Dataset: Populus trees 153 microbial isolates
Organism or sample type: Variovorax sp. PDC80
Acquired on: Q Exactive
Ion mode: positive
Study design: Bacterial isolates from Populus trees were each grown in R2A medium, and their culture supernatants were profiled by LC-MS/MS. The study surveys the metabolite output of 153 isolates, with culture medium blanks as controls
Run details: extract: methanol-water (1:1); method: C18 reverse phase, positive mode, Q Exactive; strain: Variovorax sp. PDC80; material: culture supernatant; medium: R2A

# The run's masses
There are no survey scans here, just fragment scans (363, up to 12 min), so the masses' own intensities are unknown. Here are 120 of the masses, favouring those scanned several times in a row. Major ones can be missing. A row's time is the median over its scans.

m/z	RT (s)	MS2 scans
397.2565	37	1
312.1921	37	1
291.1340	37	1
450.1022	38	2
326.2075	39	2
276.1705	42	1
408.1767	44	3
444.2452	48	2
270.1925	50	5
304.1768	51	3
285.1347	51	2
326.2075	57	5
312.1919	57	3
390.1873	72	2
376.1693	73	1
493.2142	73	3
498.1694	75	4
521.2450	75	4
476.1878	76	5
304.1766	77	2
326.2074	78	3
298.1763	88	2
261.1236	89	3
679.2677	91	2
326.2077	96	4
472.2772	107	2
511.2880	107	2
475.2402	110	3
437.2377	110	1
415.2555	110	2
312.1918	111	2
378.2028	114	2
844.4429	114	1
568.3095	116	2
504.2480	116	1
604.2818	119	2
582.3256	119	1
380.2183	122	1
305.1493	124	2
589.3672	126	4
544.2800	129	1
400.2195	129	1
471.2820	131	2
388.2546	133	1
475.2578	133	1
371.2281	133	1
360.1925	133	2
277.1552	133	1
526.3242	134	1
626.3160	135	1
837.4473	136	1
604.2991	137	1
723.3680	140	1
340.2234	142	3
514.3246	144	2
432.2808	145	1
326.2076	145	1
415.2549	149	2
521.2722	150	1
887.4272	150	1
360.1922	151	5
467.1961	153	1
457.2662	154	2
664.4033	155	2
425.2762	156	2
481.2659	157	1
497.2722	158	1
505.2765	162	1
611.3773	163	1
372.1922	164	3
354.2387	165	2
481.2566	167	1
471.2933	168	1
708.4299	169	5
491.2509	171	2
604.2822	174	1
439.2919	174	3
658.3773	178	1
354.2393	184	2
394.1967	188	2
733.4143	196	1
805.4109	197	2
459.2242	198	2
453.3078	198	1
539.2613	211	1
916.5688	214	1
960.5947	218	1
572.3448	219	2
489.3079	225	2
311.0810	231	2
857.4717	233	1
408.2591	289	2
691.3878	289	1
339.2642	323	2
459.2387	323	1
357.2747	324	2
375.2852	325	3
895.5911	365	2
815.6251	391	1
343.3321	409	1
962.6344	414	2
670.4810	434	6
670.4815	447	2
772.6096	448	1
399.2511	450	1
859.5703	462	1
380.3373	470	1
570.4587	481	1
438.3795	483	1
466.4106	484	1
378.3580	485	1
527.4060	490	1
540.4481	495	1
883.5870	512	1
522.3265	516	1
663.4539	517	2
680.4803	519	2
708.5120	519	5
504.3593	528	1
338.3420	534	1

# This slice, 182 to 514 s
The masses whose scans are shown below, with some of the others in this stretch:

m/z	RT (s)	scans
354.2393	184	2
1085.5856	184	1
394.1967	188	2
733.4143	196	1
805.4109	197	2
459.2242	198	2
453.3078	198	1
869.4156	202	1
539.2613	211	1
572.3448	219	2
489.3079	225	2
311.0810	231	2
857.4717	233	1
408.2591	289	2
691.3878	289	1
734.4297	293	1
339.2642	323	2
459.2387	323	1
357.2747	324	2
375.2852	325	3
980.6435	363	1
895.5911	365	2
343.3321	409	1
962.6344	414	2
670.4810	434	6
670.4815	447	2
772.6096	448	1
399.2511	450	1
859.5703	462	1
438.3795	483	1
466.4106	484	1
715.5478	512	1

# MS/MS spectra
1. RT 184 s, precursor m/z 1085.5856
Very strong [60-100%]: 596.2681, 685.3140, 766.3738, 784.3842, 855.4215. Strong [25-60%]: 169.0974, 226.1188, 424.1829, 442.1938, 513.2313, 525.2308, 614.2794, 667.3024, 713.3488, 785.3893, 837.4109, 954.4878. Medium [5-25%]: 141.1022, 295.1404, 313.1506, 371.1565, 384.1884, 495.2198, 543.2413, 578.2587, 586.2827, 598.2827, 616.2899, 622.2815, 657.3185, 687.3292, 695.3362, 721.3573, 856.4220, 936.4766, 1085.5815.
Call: By mass alone: 169.0974 C8H13N2O2+, 141.1022 C7H13N2O+.

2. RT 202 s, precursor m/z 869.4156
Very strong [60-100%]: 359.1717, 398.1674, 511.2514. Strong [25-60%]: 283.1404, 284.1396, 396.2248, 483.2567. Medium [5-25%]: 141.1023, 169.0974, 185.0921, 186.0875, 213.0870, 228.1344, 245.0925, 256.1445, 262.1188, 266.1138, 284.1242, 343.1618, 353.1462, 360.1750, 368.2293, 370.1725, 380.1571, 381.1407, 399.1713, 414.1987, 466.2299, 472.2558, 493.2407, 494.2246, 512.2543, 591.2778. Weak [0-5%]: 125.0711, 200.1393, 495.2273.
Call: C40H57N10O12+; most likely C40H56N10O12 as [M+H]+. No structure assigned. Confidence 0.82. Class: Polypeptides.
Peaks: m/z 125.0711 C6H9N2O+; m/z 141.1023 C7H13N2O+; m/z 169.0974 C8H13N2O2+; m/z 185.0921 C8H13N2O3+; m/z 186.0875 C7H12N3O3+; m/z 200.1393 C9H18N3O2+; m/z 213.0870 C9H13N2O4+; m/z 228.1344 C10H18N3O3+; m/z 245.0925 C13H13N2O3+; m/z 256.1445 C15H18N3O+; m/z 262.1188 C13H16N3O3+; m/z 266.1138 C12H16N3O4+; m/z 283.1404 C12H19N4O4+; m/z 284.1242 C12H18N3O5+; m/z 284.1396 C16H18N3O2+

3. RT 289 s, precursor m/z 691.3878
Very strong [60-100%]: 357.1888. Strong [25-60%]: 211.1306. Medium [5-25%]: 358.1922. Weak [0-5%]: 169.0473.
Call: Unassigned.

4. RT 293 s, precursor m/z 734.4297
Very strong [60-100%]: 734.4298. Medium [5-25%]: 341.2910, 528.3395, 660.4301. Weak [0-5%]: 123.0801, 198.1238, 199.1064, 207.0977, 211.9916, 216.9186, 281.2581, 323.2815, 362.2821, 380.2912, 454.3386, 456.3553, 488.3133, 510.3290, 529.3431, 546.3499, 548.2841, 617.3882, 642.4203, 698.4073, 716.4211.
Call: Losses from the precursor: H2O to 716.4211, C2H2O3 to 660.4301.

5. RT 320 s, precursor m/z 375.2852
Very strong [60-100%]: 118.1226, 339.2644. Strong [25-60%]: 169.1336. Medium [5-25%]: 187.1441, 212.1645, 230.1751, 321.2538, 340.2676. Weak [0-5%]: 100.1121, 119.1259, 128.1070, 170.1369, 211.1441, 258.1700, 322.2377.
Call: C19H39N2O5+; most likely C19H38N2O5 as [M+H]+. No structure assigned. Confidence 0.97. Class: Carboxylic acids and derivatives.
Peaks: m/z 100.1121 C6H14N+; m/z 118.1226 C6H16NO+; m/z 169.1336 C9H17N2O+; m/z 187.1441 C9H19N2O2+; m/z 212.1645 C12H22NO2+; m/z 230.1751 C12H24NO3+; m/z 321.2538 C19H33N2O2+ loss of 3 H2O; m/z 339.2644 C19H35N2O3+ loss of 2 H2O
Candidates for C19H38N2O5 [M+H]+, with the chance of each: CCCCCCCC(O)CC(=O)NC(CO)C(=O)NC(CO)CC(C)C 0.44; none of these 0.56

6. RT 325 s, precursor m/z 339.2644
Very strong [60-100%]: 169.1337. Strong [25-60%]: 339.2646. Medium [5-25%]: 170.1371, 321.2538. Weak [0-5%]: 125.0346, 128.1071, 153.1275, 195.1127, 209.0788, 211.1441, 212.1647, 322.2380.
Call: Elutes with scan 5, and together they fit one molecule, C19H38N2O5, as [M+H]+ there and [M+H-2H2O]+ here. The ion is then C19H35N2O3+.
Peaks: m/z 128.1071 C7H14NO+; m/z 169.1337 C9H17N2O+; m/z 321.2538 C19H33N2O2+ loss of H2O; m/z 339.2646 C19H35N2O3+ precursor

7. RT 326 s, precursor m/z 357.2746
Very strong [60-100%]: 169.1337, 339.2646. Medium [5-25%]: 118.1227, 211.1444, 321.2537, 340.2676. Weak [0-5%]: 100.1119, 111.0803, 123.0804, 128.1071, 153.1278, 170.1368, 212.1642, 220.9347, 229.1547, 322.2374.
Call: Elutes with scan 5, and together they fit one molecule, C19H38N2O5, as [M+H]+ there and [M+H-H2O]+ here. So this ion is probably C19H37N2O4+.
Peaks: m/z 118.1227 C6H16NO+; m/z 123.0804 C8H11O+; m/z 169.1337 C9H17N2O+; m/z 211.1444 C11H19N2O2+; m/z 229.1547 C11H21N2O3+; m/z 321.2537 C19H33N2O2+ loss of 2 H2O; m/z 339.2646 C19H35N2O3+ loss of H2O

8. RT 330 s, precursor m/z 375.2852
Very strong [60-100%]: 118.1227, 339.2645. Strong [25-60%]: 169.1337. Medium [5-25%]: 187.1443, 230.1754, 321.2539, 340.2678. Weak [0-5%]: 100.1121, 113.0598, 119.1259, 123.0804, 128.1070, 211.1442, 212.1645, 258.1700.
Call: C19H39N2O5+; most likely C19H38N2O5 as [M+H]+. No structure assigned. Confidence 0.97. Class: Carboxylic acids and derivatives.
Peaks: m/z 100.1121 C6H14N+; m/z 118.1227 C6H16NO+; m/z 169.1337 C9H17N2O+; m/z 187.1443 C9H19N2O2+; m/z 212.1645 C12H22NO2+; m/z 230.1754 C12H24NO3+; m/z 321.2539 C19H33N2O2+ loss of 3 H2O; m/z 339.2645 C19H35N2O3+ loss of 2 H2O
Candidates for C19H38N2O5 [M+H]+, with the chance of each: CCCCCCCC(O)CC(=O)NC(CO)C(=O)NC(CO)CC(C)C 0.44; none of these 0.56

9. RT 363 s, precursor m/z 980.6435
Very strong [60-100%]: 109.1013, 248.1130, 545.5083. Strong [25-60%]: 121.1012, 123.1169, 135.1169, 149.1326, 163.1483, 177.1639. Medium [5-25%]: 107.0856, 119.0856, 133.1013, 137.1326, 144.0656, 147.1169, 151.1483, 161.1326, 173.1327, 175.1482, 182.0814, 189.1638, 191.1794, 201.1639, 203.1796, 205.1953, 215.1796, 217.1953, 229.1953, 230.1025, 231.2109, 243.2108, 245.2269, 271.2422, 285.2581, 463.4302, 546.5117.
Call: By mass alone: 173.1327 C13H17+, 163.1483 C12H19+, 161.1326 C12H17+, 151.1483 C11H19+, 149.1326 C11H17+, 147.1169 C11H15+, 144.0656 C6H10NO3+, 137.1326 C10H17+, 135.1169 C10H15+, 133.1013 C10H13+, 123.1169 C9H15+, 121.1012 C9H13+, 119.0856 C9H11+, 109.1013 C8H13+, 107.0856 C8H11+.

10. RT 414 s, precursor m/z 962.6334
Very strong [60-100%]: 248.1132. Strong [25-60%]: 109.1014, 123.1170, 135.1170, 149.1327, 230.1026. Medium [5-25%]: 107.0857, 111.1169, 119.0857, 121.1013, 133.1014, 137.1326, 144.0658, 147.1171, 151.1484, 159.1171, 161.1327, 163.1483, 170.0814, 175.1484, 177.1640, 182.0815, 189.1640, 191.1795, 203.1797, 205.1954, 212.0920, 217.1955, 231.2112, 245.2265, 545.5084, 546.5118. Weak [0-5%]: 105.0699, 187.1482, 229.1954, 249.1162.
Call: By mass alone: 170.0814 C8H12NO3+, 163.1483 C12H19+, 161.1327 C12H17+, 159.1171 C12H15+, 151.1484 C11H19+, 149.1327 C11H17+, 147.1171 C11H15+, 144.0658 C6H10NO3+, 137.1326 C10H17+, 135.1170 C10H15+, 133.1014 C10H13+, 123.1170 C9H15+, 121.1013 C9H13+, 119.0857 C9H11+, 111.1169 C8H15+, 109.1014 C8H13+, 107.0857 C8H11+.

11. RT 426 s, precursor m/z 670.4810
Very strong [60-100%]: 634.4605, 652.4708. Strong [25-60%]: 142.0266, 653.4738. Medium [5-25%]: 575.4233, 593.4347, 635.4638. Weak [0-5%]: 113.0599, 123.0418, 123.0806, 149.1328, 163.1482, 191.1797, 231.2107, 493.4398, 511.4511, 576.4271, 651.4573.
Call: C37H69NO7P+ fits the precursor's mass; [M+H]+ of C37H68NO7P. Structure not assigned.
Peaks: m/z 113.0599 C6H9O2+; m/z 123.0806 C8H11O+; m/z 142.0266 C2H9NO4P+; m/z 511.4511 C35H59O2+; m/z 575.4233 C35H60O4P+; m/z 593.4347 C35H62O5P+ loss of C2H7NO2; m/z 634.4605 C37H65NO5P+ loss of 2 H2O; m/z 652.4708 C37H67NO6P+ loss of H2O

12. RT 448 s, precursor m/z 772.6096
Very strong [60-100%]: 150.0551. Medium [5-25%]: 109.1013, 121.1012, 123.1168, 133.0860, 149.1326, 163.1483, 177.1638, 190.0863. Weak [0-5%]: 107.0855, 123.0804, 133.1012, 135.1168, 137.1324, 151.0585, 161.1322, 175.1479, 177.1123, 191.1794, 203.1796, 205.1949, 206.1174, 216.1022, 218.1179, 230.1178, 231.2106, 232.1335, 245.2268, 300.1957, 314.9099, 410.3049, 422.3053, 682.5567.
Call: By mass alone: 163.1483 C12H19+, 149.1326 C11H17+, 133.0860 C6H13O3+, 123.1168 C9H15+, 121.1012 C9H13+, 109.1013 C8H13+.

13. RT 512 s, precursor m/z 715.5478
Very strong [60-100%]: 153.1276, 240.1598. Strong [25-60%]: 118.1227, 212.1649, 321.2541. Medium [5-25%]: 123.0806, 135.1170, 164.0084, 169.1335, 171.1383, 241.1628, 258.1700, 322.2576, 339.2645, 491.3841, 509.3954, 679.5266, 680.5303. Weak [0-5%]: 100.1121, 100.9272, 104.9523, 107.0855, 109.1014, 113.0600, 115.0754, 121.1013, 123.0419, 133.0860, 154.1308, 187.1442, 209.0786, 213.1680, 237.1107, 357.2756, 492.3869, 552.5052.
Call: C39H75N2O9+; most likely C39H74N2O9 as [M+H]+. No structure assigned. Confidence 0.90.
Peaks: m/z 100.1121 C6H14N+; m/z 118.1227 C6H16NO+; m/z 121.1013 C9H13+; m/z 123.0806 C8H11O+; m/z 135.1170 C10H15+; m/z 153.1276 C10H17O+; m/z 169.1335 C9H17N2O+; m/z 171.1383 C10H19O2+; m/z 212.1649 C12H22NO2+; m/z 240.1598 C13H22NO3+; m/z 258.1700 C13H24NO4+; m/z 321.2541 C19H33N2O2+; m/z 339.2645 C19H35N2O3+; m/z 509.3954 C29H53N2O5+; m/z 679.5266 C39H71N2O7+ loss of 2 H2O

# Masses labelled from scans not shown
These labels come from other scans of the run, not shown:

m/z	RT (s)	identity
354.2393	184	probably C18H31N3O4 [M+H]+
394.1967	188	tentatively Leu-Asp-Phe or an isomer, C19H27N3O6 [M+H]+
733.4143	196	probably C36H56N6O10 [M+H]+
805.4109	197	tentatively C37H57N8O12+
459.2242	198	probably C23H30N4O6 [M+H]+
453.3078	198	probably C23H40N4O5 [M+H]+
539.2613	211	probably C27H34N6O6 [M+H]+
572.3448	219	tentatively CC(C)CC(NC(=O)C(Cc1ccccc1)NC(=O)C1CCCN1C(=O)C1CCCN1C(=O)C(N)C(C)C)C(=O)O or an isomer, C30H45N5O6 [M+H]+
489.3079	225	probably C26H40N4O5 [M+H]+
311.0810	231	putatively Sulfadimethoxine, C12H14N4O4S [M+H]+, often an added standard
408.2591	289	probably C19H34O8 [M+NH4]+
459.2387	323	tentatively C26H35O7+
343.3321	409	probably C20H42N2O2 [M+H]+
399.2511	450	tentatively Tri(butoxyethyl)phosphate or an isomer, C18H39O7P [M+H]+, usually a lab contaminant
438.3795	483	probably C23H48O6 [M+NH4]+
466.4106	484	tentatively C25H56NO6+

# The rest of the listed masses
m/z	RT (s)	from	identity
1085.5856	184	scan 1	unknown
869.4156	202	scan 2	probably C40H56N10O12 [M+H]+
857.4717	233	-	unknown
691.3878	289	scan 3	unknown
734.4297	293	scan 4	unknown
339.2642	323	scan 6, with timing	probably [M+H-2H2O]+ of the molecule that gives 375.2852 (C19H38N2O5)
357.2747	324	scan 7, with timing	probably [M+H-H2O]+ of the molecule that gives 375.2852 (C19H38N2O5)
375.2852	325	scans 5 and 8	probably C19H38N2O5 [M+H]+
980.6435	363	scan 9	unknown
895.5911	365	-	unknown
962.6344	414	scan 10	unknown
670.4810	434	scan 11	probably C37H68NO7P [M+H]+
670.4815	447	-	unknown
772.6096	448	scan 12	unknown
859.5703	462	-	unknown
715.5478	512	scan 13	probably C39H74N2O9 [M+H]+

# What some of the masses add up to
- At 325 s, 3 masses probably come from one molecule, C19H38N2O5: 375.2852 [M+H]+, 357.2747 [M+H-H2O]+ and 339.2642 [M+H-2H2O]+.